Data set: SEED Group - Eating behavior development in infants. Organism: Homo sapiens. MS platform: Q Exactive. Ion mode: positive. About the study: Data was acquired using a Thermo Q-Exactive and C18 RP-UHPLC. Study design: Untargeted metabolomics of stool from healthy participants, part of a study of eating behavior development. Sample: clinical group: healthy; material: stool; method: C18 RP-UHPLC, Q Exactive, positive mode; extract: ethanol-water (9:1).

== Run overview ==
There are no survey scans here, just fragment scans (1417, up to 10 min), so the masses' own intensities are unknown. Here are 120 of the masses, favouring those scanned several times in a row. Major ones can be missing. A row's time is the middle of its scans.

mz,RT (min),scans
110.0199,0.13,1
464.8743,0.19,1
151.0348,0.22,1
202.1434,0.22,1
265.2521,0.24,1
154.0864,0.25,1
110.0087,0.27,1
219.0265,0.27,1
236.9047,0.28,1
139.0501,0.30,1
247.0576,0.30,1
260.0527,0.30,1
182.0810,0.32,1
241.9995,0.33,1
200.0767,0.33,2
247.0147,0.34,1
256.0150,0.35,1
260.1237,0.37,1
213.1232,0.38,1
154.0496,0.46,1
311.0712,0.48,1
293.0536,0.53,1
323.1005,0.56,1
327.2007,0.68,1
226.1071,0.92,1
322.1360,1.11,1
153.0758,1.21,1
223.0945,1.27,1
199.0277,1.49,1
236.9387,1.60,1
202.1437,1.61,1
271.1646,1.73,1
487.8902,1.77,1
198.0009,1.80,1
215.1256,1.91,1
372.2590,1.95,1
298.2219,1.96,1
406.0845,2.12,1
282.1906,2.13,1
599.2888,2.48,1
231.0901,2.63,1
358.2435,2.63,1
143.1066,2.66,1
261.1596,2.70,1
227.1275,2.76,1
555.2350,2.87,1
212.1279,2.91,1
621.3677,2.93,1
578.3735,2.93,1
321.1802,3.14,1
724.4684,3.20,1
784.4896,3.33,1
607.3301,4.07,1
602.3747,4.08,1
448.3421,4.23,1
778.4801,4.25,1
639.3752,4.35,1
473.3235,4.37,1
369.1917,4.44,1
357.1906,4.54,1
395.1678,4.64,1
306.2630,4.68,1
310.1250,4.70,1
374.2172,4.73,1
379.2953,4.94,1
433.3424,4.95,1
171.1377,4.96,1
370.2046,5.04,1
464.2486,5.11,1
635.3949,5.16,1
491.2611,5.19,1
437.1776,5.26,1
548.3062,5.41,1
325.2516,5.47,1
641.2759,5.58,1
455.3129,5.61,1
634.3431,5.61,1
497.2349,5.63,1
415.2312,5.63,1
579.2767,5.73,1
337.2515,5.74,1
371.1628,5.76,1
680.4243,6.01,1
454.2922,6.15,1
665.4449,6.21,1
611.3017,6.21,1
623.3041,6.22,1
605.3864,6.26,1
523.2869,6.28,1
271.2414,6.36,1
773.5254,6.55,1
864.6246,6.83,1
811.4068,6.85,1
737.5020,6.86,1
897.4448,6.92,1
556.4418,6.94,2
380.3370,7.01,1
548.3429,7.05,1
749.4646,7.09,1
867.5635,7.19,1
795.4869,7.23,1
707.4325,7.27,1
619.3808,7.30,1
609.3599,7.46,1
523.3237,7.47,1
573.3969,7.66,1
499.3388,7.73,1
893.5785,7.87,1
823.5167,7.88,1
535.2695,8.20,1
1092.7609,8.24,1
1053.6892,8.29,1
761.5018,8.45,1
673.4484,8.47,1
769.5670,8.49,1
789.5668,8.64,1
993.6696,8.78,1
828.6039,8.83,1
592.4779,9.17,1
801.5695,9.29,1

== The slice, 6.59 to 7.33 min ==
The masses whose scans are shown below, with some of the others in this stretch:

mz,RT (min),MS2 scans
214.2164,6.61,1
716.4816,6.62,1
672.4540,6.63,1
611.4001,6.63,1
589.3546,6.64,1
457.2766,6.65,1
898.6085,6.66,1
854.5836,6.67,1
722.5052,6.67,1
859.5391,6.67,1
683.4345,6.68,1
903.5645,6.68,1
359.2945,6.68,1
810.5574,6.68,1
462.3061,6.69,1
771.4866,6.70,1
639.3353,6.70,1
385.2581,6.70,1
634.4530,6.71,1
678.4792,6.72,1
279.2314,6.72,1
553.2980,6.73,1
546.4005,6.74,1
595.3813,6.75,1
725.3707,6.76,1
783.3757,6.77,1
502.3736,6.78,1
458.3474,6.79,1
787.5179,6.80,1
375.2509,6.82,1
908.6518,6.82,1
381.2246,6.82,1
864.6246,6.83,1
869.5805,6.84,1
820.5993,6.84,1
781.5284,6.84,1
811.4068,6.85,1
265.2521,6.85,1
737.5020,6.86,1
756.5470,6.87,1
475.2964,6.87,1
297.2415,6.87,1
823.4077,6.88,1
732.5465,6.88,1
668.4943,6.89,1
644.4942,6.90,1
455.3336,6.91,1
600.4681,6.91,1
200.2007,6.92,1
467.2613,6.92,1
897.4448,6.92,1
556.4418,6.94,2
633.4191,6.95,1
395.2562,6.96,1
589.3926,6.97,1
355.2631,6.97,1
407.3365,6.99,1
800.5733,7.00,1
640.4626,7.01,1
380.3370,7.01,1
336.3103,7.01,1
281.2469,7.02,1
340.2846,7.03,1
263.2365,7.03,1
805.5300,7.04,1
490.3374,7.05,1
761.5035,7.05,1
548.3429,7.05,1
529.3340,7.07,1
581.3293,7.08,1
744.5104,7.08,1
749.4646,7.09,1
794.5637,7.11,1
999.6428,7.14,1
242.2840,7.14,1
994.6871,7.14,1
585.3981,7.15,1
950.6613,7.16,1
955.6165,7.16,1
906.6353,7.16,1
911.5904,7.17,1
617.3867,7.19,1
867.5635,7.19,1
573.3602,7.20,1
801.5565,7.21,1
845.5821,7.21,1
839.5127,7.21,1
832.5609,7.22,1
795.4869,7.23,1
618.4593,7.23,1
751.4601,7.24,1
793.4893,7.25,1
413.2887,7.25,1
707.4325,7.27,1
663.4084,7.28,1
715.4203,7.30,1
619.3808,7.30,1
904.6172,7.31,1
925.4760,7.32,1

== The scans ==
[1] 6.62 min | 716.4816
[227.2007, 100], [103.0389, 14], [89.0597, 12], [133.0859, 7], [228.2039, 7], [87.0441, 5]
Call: Tentatively CCCCCCCCCCCC(=O)OCCOCCOCCOCCOCCOCCOCCOCCOCCOCCOCC(=O)O or a related isomer (C34H66O14, [M+NH4]+). Estimated probability 0.64.
Peaks:
- 227.2007 = C14H27O2+
- 103.0389 = C4H7O3+
- 89.0597 = C4H9O2+
- 87.0441 = C4H7O2+

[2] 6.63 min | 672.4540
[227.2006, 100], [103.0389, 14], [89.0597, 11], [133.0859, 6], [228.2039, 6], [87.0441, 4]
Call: Likely CCCCCCCCCCCC(=O)OCCOCCOCCOCCOCCOCCOCCOCCOCCOCC(=O)O or a close isomer (C32H62O13, [M+NH4]+). Estimated probability 0.74.
Peaks:
- 227.2006 = C14H27O2+
- 103.0389 = C4H7O3+
- 89.0597 = C4H9O2+
- 87.0441 = C4H7O2+

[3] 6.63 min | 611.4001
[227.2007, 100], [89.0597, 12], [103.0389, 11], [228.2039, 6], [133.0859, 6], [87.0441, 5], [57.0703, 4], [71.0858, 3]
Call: Tentatively CCCCCCCCCCCC(=O)OCCOCCOCCOCCOCCOCCOCCOCCOCC(=O)O or a related isomer (C30H58O12, [M+H]+). Estimated probability 0.68. Likely class: Carboxylic acids and derivatives.
Peaks:
- 227.2007 = C14H27O2+
- 103.0389 = C4H7O3+
- 89.0597 = C4H9O2+
- 87.0441 = C4H7O2+

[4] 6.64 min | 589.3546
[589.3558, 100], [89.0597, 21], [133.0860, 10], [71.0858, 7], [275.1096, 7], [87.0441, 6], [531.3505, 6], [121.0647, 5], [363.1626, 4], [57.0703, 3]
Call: Ion C28H54NaO11+, likely [M+Na]+ of C28H54O11; structure open. Estimated probability 0.81.
Peaks:
- 589.3558 = C28H54NaO11+ precursor
- 363.1626 = C14H28NaO9+
- 275.1096 = C10H20NaO7+
- 121.0647 = C8H9O+
- 89.0597 = C4H9O2+
- 87.0441 = C4H7O2+
- 71.0858 = C5H11+
- 57.0703 = C4H9+
Candidates for C28H54O11 [M+Na]+, with the chance of each:
- CCCCCCCCCCCC(=O)OCCOCCOCCOCCOCCOCCOCCOCC(=O)O (22%)
- not listed (78%)

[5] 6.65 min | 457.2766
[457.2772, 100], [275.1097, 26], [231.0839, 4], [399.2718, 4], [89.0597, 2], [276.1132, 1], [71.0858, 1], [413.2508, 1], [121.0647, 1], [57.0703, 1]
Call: Likely CCCCCCCCCCCC(=O)OCCOCCOCCOCCOCC(=O)O or a close isomer (C22H42O8, [M+Na]+). Estimated probability 0.71.
Peaks:
- 457.2772 = C22H42NaO8+ precursor
- 413.2508 = C20H38NaO7+ loss of C2H4O
- 399.2718 = C20H40NaO6+ loss of C2H2O2
- 275.1097 = C10H20NaO7+ loss of C12H22O
- 231.0839 = C8H16NaO6+
- 89.0597 = C4H9O2+
- 71.0858 = C5H11+

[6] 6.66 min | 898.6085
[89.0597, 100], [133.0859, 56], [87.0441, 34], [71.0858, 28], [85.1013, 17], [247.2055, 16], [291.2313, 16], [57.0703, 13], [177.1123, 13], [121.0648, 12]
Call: Tentatively CCCCCCCCCc1ccc(OCCOCCOCCOCCOCCOCCOCCOCCOCCOCCOCCOCCOCCOCCOCCO)cc1 or a related isomer (C45H84O16, [M+NH4]+). Estimated probability 0.52.
Peaks:
- 291.2313 = C19H31O2+
- 247.2055 = C17H27O+
- 177.1123 = C8H17O4+
- 121.0648 = C8H9O+
- 89.0597 = C4H9O2+
- 87.0441 = C4H7O2+
- 85.1013 = C6H13+
- 71.0858 = C5H11+
- 57.0703 = C4H9+
Candidates for C45H84O16 [M+NH4]+, with the chance of each:
- CCCCCCCCCc1ccc(OCCOCCOCCOCCOCCOCCOCCOCCOCCOCCOCCOCCOCCOCCOCCO)cc1 (39%)
- CCC(C)CCC(CC)c1ccc(OCCOCCOCCOCCOCCOCCOCCOCCOCCOCCOCCOCCOCCOCCOCCO)cc1 (4%)
- not listed (57%)

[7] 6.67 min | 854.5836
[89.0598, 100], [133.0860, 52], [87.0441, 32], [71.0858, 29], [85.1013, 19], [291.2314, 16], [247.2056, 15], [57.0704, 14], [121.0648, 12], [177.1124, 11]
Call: Tentatively CCCCCCCCCc1ccc(OCCOCCOCCOCCOCCOCCOCCOCCOCCOCCOCCOCCOCCOCCO)cc1 or a related isomer (C43H80O15, [M+NH4]+). Estimated probability 0.52. Likely class: Phenol ethers.
Peaks:
- 291.2314 = C19H31O2+
- 247.2056 = C17H27O+
- 177.1124 = C8H17O4+
- 121.0648 = C8H9O+
- 89.0598 = C4H9O2+
- 87.0441 = C4H7O2+
- 85.1013 = C6H13+
- 71.0858 = C5H11+
- 57.0704 = C4H9+
Candidates for C43H80O15 [M+NH4]+, with the chance of each:
- CCCCCCCCCc1ccc(OCCOCCOCCOCCOCCOCCOCCOCCOCCOCCOCCOCCOCCOCCO)cc1 (33%)
- CCC(C)CCC(CC)c1ccc(OCCOCCOCCOCCOCCOCCOCCOCCOCCOCCOCCOCCOCCOCCO)cc1 (6%)
- CCCCCCC(C)(C)c1ccc(OCCOCCOCCOCCOCCOCCOCCOCCOCCOCCOCCOCCOCCOCCO)cc1 (4%)
- not listed (57%)

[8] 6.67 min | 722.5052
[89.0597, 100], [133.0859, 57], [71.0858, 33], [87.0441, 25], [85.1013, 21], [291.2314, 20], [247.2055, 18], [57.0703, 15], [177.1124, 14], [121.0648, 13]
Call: Tentatively CCCCCCCCCc1ccc(OCCOCCOCCOCCOCCOCCOCCOCCOCCOCCOCCO)cc1 or a related isomer (C37H68O12, [M+NH4]+). Estimated probability 0.53.
Peaks:
- 291.2314 = C19H31O2+
- 247.2055 = C17H27O+
- 177.1124 = C8H17O4+
- 121.0648 = C8H9O+
- 89.0597 = C4H9O2+
- 87.0441 = C4H7O2+
- 85.1013 = C6H13+
- 71.0858 = C5H11+
- 57.0703 = C4H9+
Candidates for C37H68O12 [M+NH4]+, with the chance of each:
- CCCCCCCCCc1ccc(OCCOCCOCCOCCOCCOCCOCCOCCOCCOCCOCCO)cc1 (37%)
- CCCCCCC(C)(C)c1ccc(OCCOCCOCCOCCOCCOCCOCCOCCOCCOCCOCCO)cc1 (11%)
- CCC(C)CCC(CC)c1ccc(OCCOCCOCCOCCOCCOCCOCCOCCOCCOCCOCCO)cc1 (6%)
- not listed (46%)

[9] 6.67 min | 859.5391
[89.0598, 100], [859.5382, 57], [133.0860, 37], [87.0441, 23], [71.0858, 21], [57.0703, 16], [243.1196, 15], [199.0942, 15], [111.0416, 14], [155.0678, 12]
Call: Appears at about the same time as scan 7, and together they fit one molecule, C43H80O15, as [M+NH4]+ there and [M+Na]+ here. That would make the ion C43H80NaO15+.
Peaks:
- 859.5382 = C43H80NaO15+ precursor
- 243.1196 = C10H20NaO5+
- 199.0942 = C8H16NaO4+
- 155.0678 = C6H12NaO3+
- 111.0416 = C4H8NaO2+
- 89.0598 = C4H9O2+
- 87.0441 = C4H7O2+
- 71.0858 = C5H11+
- 57.0703 = C4H9+
Candidates for C43H80O15 [M+Na]+, with the chance of each:
- CCCCCCCCCc1ccc(OCCOCCOCCOCCOCCOCCOCCOCCOCCOCCOCCOCCOCCOCCO)cc1 (43%)
- not listed (57%)

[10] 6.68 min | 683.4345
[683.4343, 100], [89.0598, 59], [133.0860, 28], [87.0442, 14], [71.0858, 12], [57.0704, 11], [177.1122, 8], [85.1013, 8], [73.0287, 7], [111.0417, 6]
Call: Ion C35H64NaO11+, likely [M+Na]+ of C35H64O11; structure open. Estimated probability 0.81.
Peaks:
- 683.4343 = C35H64NaO11+ precursor
- 177.1122 = C8H17O4+
- 111.0417 = C4H8NaO2+
- 89.0598 = C4H9O2+
- 87.0442 = C4H7O2+
- 85.1013 = C6H13+
- 73.0287 = C3H5O2+
- 71.0858 = C5H11+
- 57.0704 = C4H9+
Candidates for C35H64O11 [M+Na]+, with the chance of each:
- CCCCCCC(C)(C)c1ccc(OCCOCCOCCOCCOCCOCCOCCOCCOCCOCCO)cc1 (13%)
- CCCCCCCCCc1ccc(OCCOCCOCCOCCOCCOCCOCCOCCOCCOCCO)cc1 (8%)
- not listed (79%)

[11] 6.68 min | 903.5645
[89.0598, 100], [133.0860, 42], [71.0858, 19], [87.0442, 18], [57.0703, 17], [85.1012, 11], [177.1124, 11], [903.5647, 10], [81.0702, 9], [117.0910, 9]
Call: Elutes with scan 6, and together they fit one molecule, C45H84O16, as [M+NH4]+ there and [M+Na]+ here. Tentatively CCCCCCCCCc1ccc(OCCOCCOCCOCCOCCOCCOCCOCCOCCOCCOCCOCCOCCOCCOCCO)cc1 or a related isomer (C45H84O16, [M+Na]+). This ion alone may not settle the call. Estimated probability 0.51.
Peaks:
- 903.5647 = C45H84NaO16+ precursor
- 177.1124 = C8H17O4+
- 117.0910 = C6H13O2+
- 89.0598 = C4H9O2+
- 87.0442 = C4H7O2+
- 85.1012 = C6H13+
- 81.0702 = C6H9+
- 71.0858 = C5H11+
- 57.0703 = C4H9+

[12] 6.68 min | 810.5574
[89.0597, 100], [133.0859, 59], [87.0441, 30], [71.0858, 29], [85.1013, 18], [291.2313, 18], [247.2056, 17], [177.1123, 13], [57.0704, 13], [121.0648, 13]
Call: Tentatively CCCCCCCCCc1ccc(OCCOCCOCCOCCOCCOCCOCCOCCOCCOCCOCCOCCOCCO)cc1 or a related isomer (C41H76O14, [M+NH4]+). Estimated probability 0.52.
Peaks:
- 291.2313 = C19H31O2+
- 247.2056 = C17H27O+
- 177.1123 = C8H17O4+
- 121.0648 = C8H9O+
- 89.0597 = C4H9O2+
- 87.0441 = C4H7O2+
- 85.1013 = C6H13+
- 71.0858 = C5H11+
- 57.0704 = C4H9+
Candidates for C41H76O14 [M+NH4]+, with the chance of each:
- CCCCCCCCCc1ccc(OCCOCCOCCOCCOCCOCCOCCOCCOCCOCCOCCOCCOCCO)cc1 (23%)
- CCCCCCC(C)(C)c1ccc(OCCOCCOCCOCCOCCOCCOCCOCCOCCOCCOCCOCCOCCO)cc1 (5%)
- CCC(C)CCC(CC)c1ccc(OCCOCCOCCOCCOCCOCCOCCOCCOCCOCCOCCOCCOCCO)cc1 (5%)
- CCCCCC(C)(CC)c1ccc(OCCOCCOCCOCCOCCOCCOCCOCCOCCOCCOCCOCCOCCO)cc1 (3%)
- not listed (64%)

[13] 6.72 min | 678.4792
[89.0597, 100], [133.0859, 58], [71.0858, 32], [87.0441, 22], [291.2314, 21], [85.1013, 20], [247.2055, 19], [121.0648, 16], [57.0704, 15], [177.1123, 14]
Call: Appears at about the same time as scan 10, and the two masses fit one molecule, C35H64O11, as [M+Na]+ there and [M+NH4]+ here. Tentatively CCCCCCCCCc1ccc(OCCOCCOCCOCCOCCOCCOCCOCCOCCOCCO)cc1 or a related isomer (C35H64O11, [M+NH4]+). Estimated probability 0.52. Likely class: Phenol ethers.
Peaks:
- 291.2314 = C19H31O2+
- 247.2055 = C17H27O+
- 177.1123 = C8H17O4+
- 121.0648 = C8H9O+
- 89.0597 = C4H9O2+
- 87.0441 = C4H7O2+
- 85.1013 = C6H13+
- 71.0858 = C5H11+
- 57.0704 = C4H9+
Candidates for C35H64O11 [M+NH4]+, with the chance of each:
- CCCCCCCCCc1ccc(OCCOCCOCCOCCOCCOCCOCCOCCOCCOCCO)cc1 (18%)
- CCCCCCC(C)(C)c1ccc(OCCOCCOCCOCCOCCOCCOCCOCCOCCOCCO)cc1 (14%)
- CC(C)CC(C)CC(C)c1ccc(OCCOCCOCCOCCOCCOCCOCCOCCOCCOCCO)cc1 (6%)
- not listed (62%)

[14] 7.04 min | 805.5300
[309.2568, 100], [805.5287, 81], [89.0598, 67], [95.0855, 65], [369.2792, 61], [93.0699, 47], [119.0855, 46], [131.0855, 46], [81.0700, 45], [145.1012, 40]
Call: Fragments with one fitting formula: 145.1012 C11H13+, 131.0855 C10H11+, 119.0855 C9H11+, 95.0855 C7H11+, 93.0699 C7H9+, 89.0598 C4H9O2+, 81.0700 C6H9+. Formula: undetermined. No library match.

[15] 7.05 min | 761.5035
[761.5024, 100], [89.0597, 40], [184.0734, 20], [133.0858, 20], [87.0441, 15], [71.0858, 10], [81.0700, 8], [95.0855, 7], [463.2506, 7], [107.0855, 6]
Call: Fragments with one fitting formula: 107.0855 C8H11+, 95.0855 C7H11+, 89.0597 C4H9O2+, 87.0441 C4H7O2+, 81.0700 C6H9+, 71.0858 C5H11+. Formula: undetermined. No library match.

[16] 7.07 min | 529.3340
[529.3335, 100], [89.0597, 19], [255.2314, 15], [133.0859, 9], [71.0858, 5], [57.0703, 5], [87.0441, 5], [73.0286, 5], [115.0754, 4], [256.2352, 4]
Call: Best ion formula, uncertain: C26H50NaO9+. A better scan would help confirm this. Estimated probability 0.72.
Peaks:
- 529.3335 = C26H50NaO9+ precursor
- 255.2314 = C16H31O2+
- 115.0754 = C6H11O2+
- 89.0597 = C4H9O2+
- 87.0441 = C4H7O2+
- 73.0286 = C3H5O2+
- 71.0858 = C5H11+
- 57.0703 = C4H9+

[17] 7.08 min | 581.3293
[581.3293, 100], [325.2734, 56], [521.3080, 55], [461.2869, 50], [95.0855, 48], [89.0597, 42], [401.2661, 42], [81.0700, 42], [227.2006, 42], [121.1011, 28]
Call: Precursor loses C2H4O2 to 521.3080, C6H12O6 to 401.2661. Fragments with one fitting formula: 121.1011 C9H13+, 95.0855 C7H11+, 89.0597 C4H9O2+, 81.0700 C6H9+. Formula: undetermined. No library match.

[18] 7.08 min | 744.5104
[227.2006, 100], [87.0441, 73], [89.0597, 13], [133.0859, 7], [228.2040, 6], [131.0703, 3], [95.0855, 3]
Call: Tentatively CCCCCCCCCCCC(=O)OCCOCCOCCOCCOCCOCCOCCOCCOCCOCCOCCOC(C)=O or a related isomer (C36H70O14, [M+NH4]+). Estimated probability 0.59. Likely class: Fatty Acyls.
Peaks:
- 227.2006 = C14H27O2+
- 89.0597 = C4H9O2+
- 87.0441 = C4H7O2+

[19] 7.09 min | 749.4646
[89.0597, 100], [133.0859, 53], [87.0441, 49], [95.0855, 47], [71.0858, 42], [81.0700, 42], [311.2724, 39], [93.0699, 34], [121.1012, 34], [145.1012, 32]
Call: Comes out with scan 18, and the two masses fit one molecule, C36H70O14, as [M+NH4]+ there and [M+Na]+ here. Tentatively CCCCCCCCCCCC(=O)OCCOCCOCCOCCOCCOCCOCCOCCOCCOCCOCCOC(C)=O or a related isomer (C36H70O14, [M+Na]+). This ion alone may not settle the call. Estimated probability 0.52.
Peaks:
- 145.1012 = C11H13+
- 121.1012 = C9H13+
- 95.0855 = C7H11+
- 93.0699 = C7H9+
- 89.0597 = C4H9O2+
- 87.0441 = C4H7O2+
- 81.0700 = C6H9+
- 71.0858 = C5H11+

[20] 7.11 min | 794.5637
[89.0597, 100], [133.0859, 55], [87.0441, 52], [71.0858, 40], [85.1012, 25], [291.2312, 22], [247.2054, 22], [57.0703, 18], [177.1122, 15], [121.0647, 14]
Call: Best ion formula, uncertain: C41H80NO13+. Estimated probability 0.55.
Peaks:
- 291.2312 = C19H31O2+
- 247.2054 = C17H27O+
- 177.1122 = C8H17O4+
- 121.0647 = C8H9O+
- 89.0597 = C4H9O2+
- 87.0441 = C4H7O2+
- 85.1012 = C6H13+
- 71.0858 = C5H11+
- 57.0703 = C4H9+

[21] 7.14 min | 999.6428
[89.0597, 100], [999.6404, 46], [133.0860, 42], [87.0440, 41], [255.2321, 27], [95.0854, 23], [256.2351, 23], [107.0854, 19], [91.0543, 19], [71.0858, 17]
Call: Tentatively CCCCCCCCCCCCCC(=O)OCCOCCOCCOCCOCCOCCOCCOCCOCCOCCOCCOCCOCCOCCOCCOCCOCCO or a related isomer (C48H96O19, [M+Na]+). This ion alone may not settle the call. Estimated probability 0.63.
Peaks:
- 999.6404 = C48H96NaO19+ precursor
- 255.2321 = C16H31O2+
- 107.0854 = C8H11+
- 95.0854 = C7H11+
- 91.0543 = C7H7+
- 89.0597 = C4H9O2+
- 87.0440 = C4H7O2+
- 71.0858 = C5H11+

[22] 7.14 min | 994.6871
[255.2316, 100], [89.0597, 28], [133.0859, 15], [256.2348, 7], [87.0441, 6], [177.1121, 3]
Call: Elutes with scan 21, and together they fit one molecule, C48H96O19, as [M+Na]+ there and [M+NH4]+ here. Tentatively CCCCCCCCCCCCCC(=O)OCCOCCOCCOCCOCCOCCOCCOCCOCCOCCOCCOCCOCCOCCOCCOCCOCCO or a related isomer (C48H96O19, [M+NH4]+). Estimated probability 0.69.
Peaks:
- 255.2316 = C16H31O2+
- 89.0597 = C4H9O2+
- 87.0441 = C4H7O2+

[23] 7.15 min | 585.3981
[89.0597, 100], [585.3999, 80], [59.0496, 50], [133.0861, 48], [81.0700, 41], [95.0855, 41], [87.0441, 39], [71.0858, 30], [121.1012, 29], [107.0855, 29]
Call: Candidate ion formulas, none certain: C32H57O9+ 0.70. The first would be C32H56O9 as [M+H]+. Assuming C32H57O9+: assigned ions: 121.1012 C9H13+, 107.0855 C8H11+, 95.0855 C7H11+, 87.0441 C4H7O2+, 81.0700 C6H9+, 71.0858 C5H11+, 59.0496 C3H7O+. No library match.

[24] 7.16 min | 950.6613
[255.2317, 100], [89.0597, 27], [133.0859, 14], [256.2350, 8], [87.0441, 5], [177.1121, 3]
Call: Likely CCCCCCCCCCCCCC(=O)OCCOCCOCCOCCOCCOCCOCCOCCOCCOCCOCCOCCOCCOCCOCCOCCO or a close isomer (C46H92O18, [M+NH4]+). Estimated probability 0.75.
Peaks:
- 255.2317 = C16H31O2+
- 89.0597 = C4H9O2+
- 87.0441 = C4H7O2+

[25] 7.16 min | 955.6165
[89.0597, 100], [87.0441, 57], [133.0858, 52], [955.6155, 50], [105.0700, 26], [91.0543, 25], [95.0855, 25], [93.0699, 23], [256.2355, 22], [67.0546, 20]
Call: Comes out with scan 24, and the two masses fit one molecule, C46H92O18, as [M+NH4]+ there and [M+Na]+ here. Tentatively CCCCCCCCCCCCCC(=O)OCCOCCOCCOCCOCCOCCOCCOCCOCCOCCOCCOCCOCCOCCOCCOCCO or a related isomer (C46H92O18, [M+Na]+). Estimated probability 0.70. Likely class: Fatty Acyls. This ion alone may not settle the call.
Peaks:
- 955.6155 = C46H92NaO18+ precursor
- 105.0700 = C8H9+
- 95.0855 = C7H11+
- 93.0699 = C7H9+
- 91.0543 = C7H7+
- 89.0597 = C4H9O2+
- 87.0441 = C4H7O2+
- 67.0546 = C5H7+

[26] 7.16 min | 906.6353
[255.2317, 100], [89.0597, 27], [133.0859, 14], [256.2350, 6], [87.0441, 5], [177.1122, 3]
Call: Likely CCCCCCCCCCCCCC(=O)OCCOCCOCCOCCOCCOCCOCCOCCOCCOCCOCCOCCOCCOCCOCCO or a close isomer (C44H88O17, [M+NH4]+). Estimated probability 0.77.
Peaks:
- 255.2317 = C16H31O2+
- 89.0597 = C4H9O2+
- 87.0441 = C4H7O2+

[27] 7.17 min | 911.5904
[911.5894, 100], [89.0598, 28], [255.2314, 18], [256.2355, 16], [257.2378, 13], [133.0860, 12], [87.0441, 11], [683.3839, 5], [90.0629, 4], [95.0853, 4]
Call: Comes out with scan 26, and the two masses fit one molecule, C44H88O17, as [M+NH4]+ there and [M+Na]+ here. Likely CCCCCCCCCCCCCC(=O)OCCOCCOCCOCCOCCOCCOCCOCCOCCOCCOCCOCCOCCOCCOCCO or a close isomer (C44H88O17, [M+Na]+). This ion alone may not settle the call. Estimated probability 0.73.
Peaks:
- 911.5894 = C44H88NaO17+ precursor
- 683.3839 = C30H60NaO15+
- 255.2314 = C16H31O2+
- 95.0853 = C7H11+
- 89.0598 = C4H9O2+
- 87.0441 = C4H7O2+

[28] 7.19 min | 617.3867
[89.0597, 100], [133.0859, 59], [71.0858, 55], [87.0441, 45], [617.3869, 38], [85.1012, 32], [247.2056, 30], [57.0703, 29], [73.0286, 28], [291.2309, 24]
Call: Ion C30H58NaO11+, likely [M+Na]+ of C30H58O11; structure open. Estimated probability 0.81.
Peaks:
- 617.3869 = C30H58NaO11+ precursor
- 247.2056 = C17H27O+
- 89.0597 = C4H9O2+
- 87.0441 = C4H7O2+
- 85.1012 = C6H13+
- 73.0286 = C3H5O2+
- 71.0858 = C5H11+
- 57.0703 = C4H9+
Candidates for C30H58O11 [M+Na]+, with the chance of each:
- CCCCCCCCCCCC(=O)OCCOCCOCCOCCOCCOCCOCCOCCOC(C)=O (26%)
- not listed (74%)

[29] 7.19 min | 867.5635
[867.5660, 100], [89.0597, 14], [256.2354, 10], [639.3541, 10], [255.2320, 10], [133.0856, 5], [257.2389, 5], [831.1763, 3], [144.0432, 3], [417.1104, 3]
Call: Tentatively CCCCCCCCCCCCCC(=O)OCCOCCOCCOCCOCCOCCOCCOCCOCCOCCOCCOCCOCCOCCO or a related isomer (C42H84O16, [M+Na]+). This ion alone may not settle the call. Estimated probability 0.56.
Peaks:
- 867.5660 = C42H84NaO16+ precursor
- 639.3541 = C28H56NaO14+
- 255.2320 = C16H31O2+
- 89.0597 = C4H9O2+

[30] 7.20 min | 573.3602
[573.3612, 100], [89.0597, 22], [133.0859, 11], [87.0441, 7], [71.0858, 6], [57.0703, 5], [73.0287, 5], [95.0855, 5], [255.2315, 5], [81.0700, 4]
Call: Ion C28H54NaO10+, likely [M+Na]+ of C28H54O10; structure open. Estimated probability 0.83.
Peaks:
- 573.3612 = C28H54NaO10+ precursor
- 255.2315 = C16H31O2+
- 95.0855 = C7H11+
- 89.0597 = C4H9O2+
- 87.0441 = C4H7O2+
- 81.0700 = C6H9+
- 73.0287 = C3H5O2+
- 71.0858 = C5H11+
- 57.0703 = C4H9+

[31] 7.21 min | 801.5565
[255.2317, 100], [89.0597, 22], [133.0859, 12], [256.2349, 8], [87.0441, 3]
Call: Likely CCCCCCCCCCCCCC(=O)OCCOCCOCCOCCOCCOCCOCCOCCOCCOCCOCCOCCOCCO or a close isomer (C40H80O15, [M+H]+). Estimated probability 0.75.
Peaks:
- 255.2317 = C16H31O2+
- 89.0597 = C4H9O2+

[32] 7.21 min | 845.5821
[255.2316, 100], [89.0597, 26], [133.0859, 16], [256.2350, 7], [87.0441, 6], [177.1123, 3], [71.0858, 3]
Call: Appears at about the same time as scan 29, and together they fit one molecule, C42H84O16, as [M+Na]+ there and [M+H]+ here. Tentatively CCCCCCCCCCCCCC(=O)OCCOCCOCCOCCOCCOCCOCCOCCOCCOCCOCCOCCOCCOCCO or a related isomer (C42H84O16, [M+H]+). A better scan would help confirm this. Estimated probability 0.56.
Peaks:
- 255.2316 = C16H31O2+
- 89.0597 = C4H9O2+
- 87.0441 = C4H7O2+

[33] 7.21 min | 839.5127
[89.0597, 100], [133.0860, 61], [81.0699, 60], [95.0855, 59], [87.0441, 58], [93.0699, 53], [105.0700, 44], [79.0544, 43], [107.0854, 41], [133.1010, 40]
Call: Comes out with scan 31, and the two masses fit one molecule, C40H80O15, as [M+H]+ there and [M+K]+ here. Tentatively CCCCCCCCCCCCCC(=O)OCCOCCOCCOCCOCCOCCOCCOCCOCCOCCOCCOCCOCCO or a related isomer (C40H80O15, [M+K]+). This ion alone may not settle the call. Estimated probability 0.66.
Peaks:
- 107.0854 = C8H11+
- 105.0700 = C8H9+
- 95.0855 = C7H11+
- 93.0699 = C7H9+
- 89.0597 = C4H9O2+
- 87.0441 = C4H7O2+
- 81.0699 = C6H9+
- 79.0544 = C6H7+

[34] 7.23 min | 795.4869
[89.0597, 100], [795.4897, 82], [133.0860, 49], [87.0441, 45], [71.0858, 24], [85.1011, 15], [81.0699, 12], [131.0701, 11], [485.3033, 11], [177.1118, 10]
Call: Fragments with one fitting formula: 89.0597 C4H9O2+, 87.0441 C4H7O2+, 85.1011 C6H13+, 81.0699 C6H9+, 71.0858 C5H11+. Formula: undetermined. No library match.

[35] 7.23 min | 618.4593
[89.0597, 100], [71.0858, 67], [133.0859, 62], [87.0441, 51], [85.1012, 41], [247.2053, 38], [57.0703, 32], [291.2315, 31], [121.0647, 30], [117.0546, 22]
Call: Best ion formula, uncertain: C33H64NO9+. Estimated probability 0.60.
Peaks:
- 291.2315 = C19H31O2+
- 247.2053 = C17H27O+
- 121.0647 = C8H9O+
- 117.0546 = C5H9O3+
- 87.0441 = C4H7O2+
- 85.1012 = C6H13+
- 71.0858 = C5H11+
- 57.0703 = C4H9+

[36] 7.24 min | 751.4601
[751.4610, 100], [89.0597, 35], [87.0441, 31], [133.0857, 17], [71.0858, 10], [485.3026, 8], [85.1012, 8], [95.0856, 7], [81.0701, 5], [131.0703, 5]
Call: Fragments with one fitting formula: 131.0703 C6H11O3+, 95.0856 C7H11+, 89.0597 C4H9O2+, 87.0441 C4H7O2+, 85.1012 C6H13+, 81.0701 C6H9+, 71.0858 C5H11+. Candidate ion formulas, none certain: C41H67O12+ 0.34. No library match.

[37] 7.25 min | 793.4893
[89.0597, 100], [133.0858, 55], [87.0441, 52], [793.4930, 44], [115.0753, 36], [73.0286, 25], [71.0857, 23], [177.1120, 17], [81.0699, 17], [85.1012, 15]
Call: Ion C38H74NaO15+, likely [M+Na]+ of C38H74O15; structure open. This ion alone may not settle the call. Estimated probability 0.74.
Peaks:
- 793.4930 = C38H74NaO15+ precursor
- 177.1120 = C8H17O4+
- 115.0753 = C6H11O2+
- 89.0597 = C4H9O2+
- 87.0441 = C4H7O2+
- 85.1012 = C6H13+
- 81.0699 = C6H9+
- 73.0286 = C3H5O2+
- 71.0857 = C5H11+

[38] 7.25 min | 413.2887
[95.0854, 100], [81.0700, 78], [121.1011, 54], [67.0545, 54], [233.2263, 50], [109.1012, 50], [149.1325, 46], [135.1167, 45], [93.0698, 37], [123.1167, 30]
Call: Precursor loses C6H12O6 to 233.2263. Fragments with one fitting formula: 149.1325 C11H17+, 135.1167 C10H15+, 123.1167 C9H15+, 121.1011 C9H13+, 109.1012 C8H13+, 95.0854 C7H11+, 93.0698 C7H9+, 81.0700 C6H9+, 67.0545 C5H7+. Formula: undetermined. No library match.

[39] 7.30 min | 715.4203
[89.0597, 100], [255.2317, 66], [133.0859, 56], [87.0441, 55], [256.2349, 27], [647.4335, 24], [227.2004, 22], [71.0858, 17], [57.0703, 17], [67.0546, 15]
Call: Fragments with one fitting formula: 89.0597 C4H9O2+, 87.0441 C4H7O2+, 71.0858 C5H11+, 67.0546 C5H7+, 57.0703 C4H9+. Formula: undetermined. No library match.

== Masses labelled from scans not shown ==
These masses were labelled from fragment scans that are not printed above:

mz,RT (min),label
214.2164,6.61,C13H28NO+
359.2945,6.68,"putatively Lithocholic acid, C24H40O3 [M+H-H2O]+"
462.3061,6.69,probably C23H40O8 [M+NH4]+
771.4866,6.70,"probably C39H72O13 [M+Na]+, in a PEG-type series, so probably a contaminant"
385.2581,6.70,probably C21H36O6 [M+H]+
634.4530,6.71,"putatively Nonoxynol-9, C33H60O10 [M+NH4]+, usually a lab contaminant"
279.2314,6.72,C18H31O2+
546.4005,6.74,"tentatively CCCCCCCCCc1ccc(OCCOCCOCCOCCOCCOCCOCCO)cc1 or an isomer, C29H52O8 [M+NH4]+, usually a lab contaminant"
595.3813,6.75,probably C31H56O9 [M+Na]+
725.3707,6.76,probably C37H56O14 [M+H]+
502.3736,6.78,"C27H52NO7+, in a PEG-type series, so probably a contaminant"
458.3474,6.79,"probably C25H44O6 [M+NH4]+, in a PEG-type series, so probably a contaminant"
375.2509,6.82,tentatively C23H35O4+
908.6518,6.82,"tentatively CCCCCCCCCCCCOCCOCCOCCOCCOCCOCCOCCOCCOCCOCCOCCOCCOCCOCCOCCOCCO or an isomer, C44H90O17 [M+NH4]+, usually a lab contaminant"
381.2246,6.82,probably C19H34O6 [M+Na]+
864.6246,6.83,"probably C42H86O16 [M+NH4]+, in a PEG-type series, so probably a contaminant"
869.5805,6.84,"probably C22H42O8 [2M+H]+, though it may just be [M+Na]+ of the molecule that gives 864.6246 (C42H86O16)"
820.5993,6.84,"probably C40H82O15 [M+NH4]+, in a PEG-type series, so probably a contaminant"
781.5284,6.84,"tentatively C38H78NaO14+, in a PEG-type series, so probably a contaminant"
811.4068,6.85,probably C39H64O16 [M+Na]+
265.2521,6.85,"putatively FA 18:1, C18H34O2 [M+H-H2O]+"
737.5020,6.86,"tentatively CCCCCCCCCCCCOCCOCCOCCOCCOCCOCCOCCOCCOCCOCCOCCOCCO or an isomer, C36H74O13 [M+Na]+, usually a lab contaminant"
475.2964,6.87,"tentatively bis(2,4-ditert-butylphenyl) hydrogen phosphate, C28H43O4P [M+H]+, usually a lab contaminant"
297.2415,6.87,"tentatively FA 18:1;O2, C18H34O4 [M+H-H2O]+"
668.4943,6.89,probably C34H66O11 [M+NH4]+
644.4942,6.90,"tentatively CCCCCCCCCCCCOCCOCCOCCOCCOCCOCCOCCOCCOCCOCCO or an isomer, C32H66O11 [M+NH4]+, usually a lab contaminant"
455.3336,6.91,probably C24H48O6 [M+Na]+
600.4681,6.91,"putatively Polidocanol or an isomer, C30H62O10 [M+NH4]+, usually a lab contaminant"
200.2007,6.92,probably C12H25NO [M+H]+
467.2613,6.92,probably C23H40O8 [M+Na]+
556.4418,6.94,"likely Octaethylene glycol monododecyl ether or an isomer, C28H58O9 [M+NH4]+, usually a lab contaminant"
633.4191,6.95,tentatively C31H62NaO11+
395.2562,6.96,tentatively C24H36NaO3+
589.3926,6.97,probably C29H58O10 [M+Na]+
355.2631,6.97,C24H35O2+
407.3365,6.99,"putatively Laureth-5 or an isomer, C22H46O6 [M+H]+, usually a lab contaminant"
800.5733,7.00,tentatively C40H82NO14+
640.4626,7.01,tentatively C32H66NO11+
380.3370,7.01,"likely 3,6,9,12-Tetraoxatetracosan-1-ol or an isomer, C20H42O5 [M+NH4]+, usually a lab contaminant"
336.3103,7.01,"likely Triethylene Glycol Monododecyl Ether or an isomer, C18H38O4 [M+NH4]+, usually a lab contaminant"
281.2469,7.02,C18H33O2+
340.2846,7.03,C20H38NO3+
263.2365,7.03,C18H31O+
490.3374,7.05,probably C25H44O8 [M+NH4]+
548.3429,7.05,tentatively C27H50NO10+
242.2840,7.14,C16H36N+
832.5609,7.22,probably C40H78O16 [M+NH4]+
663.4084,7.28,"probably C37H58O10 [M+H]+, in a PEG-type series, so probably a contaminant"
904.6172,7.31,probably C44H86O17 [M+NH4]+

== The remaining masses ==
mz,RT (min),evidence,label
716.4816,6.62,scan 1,"tentatively CCCCCCCCCCCC(=O)OCCOCCOCCOCCOCCOCCOCCOCCOCCOCCOCC(=O)O or an isomer, C34H66O14 [M+NH4]+, usually a lab contaminant"
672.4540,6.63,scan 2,"likely CCCCCCCCCCCC(=O)OCCOCCOCCOCCOCCOCCOCCOCCOCCOCC(=O)O or an isomer, C32H62O13 [M+NH4]+, usually a lab contaminant"
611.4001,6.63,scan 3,"tentatively CCCCCCCCCCCC(=O)OCCOCCOCCOCCOCCOCCOCCOCCOCC(=O)O or an isomer, C30H58O12 [M+H]+, usually a lab contaminant"
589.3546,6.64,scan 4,probably C28H54O11 [M+Na]+
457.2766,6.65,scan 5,"likely CCCCCCCCCCCC(=O)OCCOCCOCCOCCOCC(=O)O or an isomer, C22H42O8 [M+Na]+, usually a lab contaminant"
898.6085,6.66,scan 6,"tentatively CCCCCCCCCc1ccc(OCCOCCOCCOCCOCCOCCOCCOCCOCCOCCOCCOCCOCCOCCOCCO)cc1 or an isomer, C45H84O16 [M+NH4]+, usually a lab contaminant"
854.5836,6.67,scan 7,"tentatively CCCCCCCCCc1ccc(OCCOCCOCCOCCOCCOCCOCCOCCOCCOCCOCCOCCOCCOCCO)cc1 or an isomer, C43H80O15 [M+NH4]+, usually a lab contaminant"
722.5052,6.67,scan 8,"tentatively CCCCCCCCCc1ccc(OCCOCCOCCOCCOCCOCCOCCOCCOCCOCCOCCO)cc1 or an isomer, C37H68O12 [M+NH4]+, usually a lab contaminant"
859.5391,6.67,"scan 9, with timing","probably [M+Na]+ of the molecule that gives 854.5836 (C43H80O15), usually a lab contaminant"
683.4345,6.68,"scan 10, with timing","probably [M+Na]+ of the molecule that gives 678.4792 (C35H64O11), usually a lab contaminant"
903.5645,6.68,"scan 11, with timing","probably [M+Na]+ of the molecule that gives 898.6085 (C45H84O16), usually a lab contaminant"
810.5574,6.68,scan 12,"tentatively CCCCCCCCCc1ccc(OCCOCCOCCOCCOCCOCCOCCOCCOCCOCCOCCOCCOCCO)cc1 or an isomer, C41H76O14 [M+NH4]+, usually a lab contaminant"
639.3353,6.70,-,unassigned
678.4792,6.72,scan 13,"tentatively CCCCCCCCCc1ccc(OCCOCCOCCOCCOCCOCCOCCOCCOCCOCCO)cc1 or an isomer, C35H64O11 [M+NH4]+, usually a lab contaminant"
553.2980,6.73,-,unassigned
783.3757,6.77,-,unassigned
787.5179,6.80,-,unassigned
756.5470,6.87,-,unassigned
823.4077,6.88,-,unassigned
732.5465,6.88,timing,"probably [M+NH4]+ of the molecule that gives 737.5020 (C36H74O13), usually a lab contaminant"
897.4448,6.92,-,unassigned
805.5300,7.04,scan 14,unassigned
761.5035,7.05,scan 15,unassigned
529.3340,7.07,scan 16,tentatively C26H50NaO9+
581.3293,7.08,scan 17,unassigned
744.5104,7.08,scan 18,"tentatively CCCCCCCCCCCC(=O)OCCOCCOCCOCCOCCOCCOCCOCCOCCOCCOCCOC(C)=O or an isomer, C36H70O14 [M+NH4]+, usually a lab contaminant"
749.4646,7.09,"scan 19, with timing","probably [M+Na]+ of the molecule that gives 744.5104 (C36H70O14), usually a lab contaminant"
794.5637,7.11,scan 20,tentatively C41H80NO13+
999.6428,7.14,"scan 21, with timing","probably [M+Na]+ of the molecule that gives 994.6871 (C48H96O19), usually a lab contaminant"
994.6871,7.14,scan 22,"tentatively CCCCCCCCCCCCCC(=O)OCCOCCOCCOCCOCCOCCOCCOCCOCCOCCOCCOCCOCCOCCOCCOCCOCCO or an isomer, C48H96O19 [M+NH4]+, usually a lab contaminant"
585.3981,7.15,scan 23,unassigned
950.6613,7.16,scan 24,"likely CCCCCCCCCCCCCC(=O)OCCOCCOCCOCCOCCOCCOCCOCCOCCOCCOCCOCCOCCOCCOCCOCCO or an isomer, C46H92O18 [M+NH4]+, usually a lab contaminant"
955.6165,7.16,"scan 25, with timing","probably [M+Na]+ of the molecule that gives 950.6613 (C46H92O18), usually a lab contaminant"
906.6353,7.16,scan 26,"likely CCCCCCCCCCCCCC(=O)OCCOCCOCCOCCOCCOCCOCCOCCOCCOCCOCCOCCOCCOCCOCCO or an isomer, C44H88O17 [M+NH4]+, usually a lab contaminant"
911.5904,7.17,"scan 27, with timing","probably [M+Na]+ of the molecule that gives 906.6353 (C44H88O17), usually a lab contaminant"
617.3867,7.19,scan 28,probably C30H58O11 [M+Na]+
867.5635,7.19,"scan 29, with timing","probably [M+Na]+ of the molecule that gives 845.5821 (C42H84O16), usually a lab contaminant"
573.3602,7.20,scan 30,probably C28H54O10 [M+Na]+
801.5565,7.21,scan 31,"likely CCCCCCCCCCCCCC(=O)OCCOCCOCCOCCOCCOCCOCCOCCOCCOCCOCCOCCOCCO or an isomer, C40H80O15 [M+H]+, usually a lab contaminant"
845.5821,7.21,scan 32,"tentatively CCCCCCCCCCCCCC(=O)OCCOCCOCCOCCOCCOCCOCCOCCOCCOCCOCCOCCOCCOCCO or an isomer, C42H84O16 [M+H]+, usually a lab contaminant"
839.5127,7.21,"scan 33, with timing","probably [M+K]+ of the molecule that gives 801.5565 (C40H80O15), usually a lab contaminant"
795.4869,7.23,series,"probably an ethoxylated polymer, one of a series 44.026 Da apart in neutral mass"
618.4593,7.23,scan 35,tentatively C33H64NO9+
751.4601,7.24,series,"probably an ethoxylated polymer, one of a series 44.026 Da apart in neutral mass"
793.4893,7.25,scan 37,probably C38H74O15 [M+Na]+
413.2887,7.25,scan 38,unassigned
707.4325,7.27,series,"probably an ethoxylated polymer, one of a series 44.026 Da apart in neutral mass"
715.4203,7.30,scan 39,unassigned
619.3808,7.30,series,"probably an ethoxylated polymer, one of a series 44.026 Da apart in neutral mass"
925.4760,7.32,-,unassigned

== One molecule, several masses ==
- At 6.66 min, 2 masses probably come from one molecule, tentatively CCCCCCCCCc1ccc(OCCOCCOCCOCCOCCOCCOCCOCCOCCOCCOCCOCCOCCOCCOCCO)cc1 or an isomer (C45H84O16), usually a lab contaminant: 898.6085 [M+NH4]+ and 903.5645 [M+Na]+.
- At 6.67 min, 2 masses probably come from one molecule, tentatively CCCCCCCCCc1ccc(OCCOCCOCCOCCOCCOCCOCCOCCOCCOCCOCCOCCOCCOCCO)cc1 or an isomer (C43H80O15), usually a lab contaminant: 854.5836 [M+NH4]+ and 859.5391 [M+Na]+.
- At 6.72 min, 2 masses probably come from one molecule, tentatively CCCCCCCCCc1ccc(OCCOCCOCCOCCOCCOCCOCCOCCOCCOCCO)cc1 or an isomer (C35H64O11), usually a lab contaminant: 678.4792 [M+NH4]+ and 683.4345 [M+Na]+.
- At 6.86 min, 2 masses probably come from one molecule, tentatively CCCCCCCCCCCCOCCOCCOCCOCCOCCOCCOCCOCCOCCOCCOCCOCCO or an isomer (C36H74O13), usually a lab contaminant: 737.5020 [M+Na]+ and 732.5465 [M+NH4]+.
- At 7.08 min, 2 masses probably come from one molecule, tentatively CCCCCCCCCCCC(=O)OCCOCCOCCOCCOCCOCCOCCOCCOCCOCCOCCOC(C)=O or an isomer (C36H70O14), usually a lab contaminant: 744.5104 [M+NH4]+ and 749.4646 [M+Na]+.
- At 7.14 min, 2 masses probably come from one molecule, tentatively CCCCCCCCCCCCCC(=O)OCCOCCOCCOCCOCCOCCOCCOCCOCCOCCOCCOCCOCCOCCOCCOCCOCCO or an isomer (C48H96O19), usually a lab contaminant: 994.6871 [M+NH4]+ and 999.6428 [M+Na]+.
- At 7.16 min, 2 masses probably come from one molecule, likely CCCCCCCCCCCCCC(=O)OCCOCCOCCOCCOCCOCCOCCOCCOCCOCCOCCOCCOCCOCCOCCOCCO or an isomer (C46H92O18), usually a lab contaminant: 950.6613 [M+NH4]+ and 955.6165 [M+Na]+.
- At 7.16 min, 2 masses probably come from one molecule, likely CCCCCCCCCCCCCC(=O)OCCOCCOCCOCCOCCOCCOCCOCCOCCOCCOCCOCCOCCOCCOCCO or an isomer (C44H88O17), usually a lab contaminant: 906.6353 [M+NH4]+ and 911.5904 [M+Na]+.
- At 7.21 min, 2 masses probably come from one molecule, likely CCCCCCCCCCCCCC(=O)OCCOCCOCCOCCOCCOCCOCCOCCOCCOCCOCCOCCOCCO or an isomer (C40H80O15), usually a lab contaminant: 801.5565 [M+H]+ and 839.5127 [M+K]+.
- At 7.21 min, 2 masses probably come from one molecule, tentatively CCCCCCCCCCCCCC(=O)OCCOCCOCCOCCOCCOCCOCCOCCOCCOCCOCCOCCOCCOCCO or an isomer (C42H84O16), usually a lab contaminant: 845.5821 [M+H]+ and 867.5635 [M+Na]+.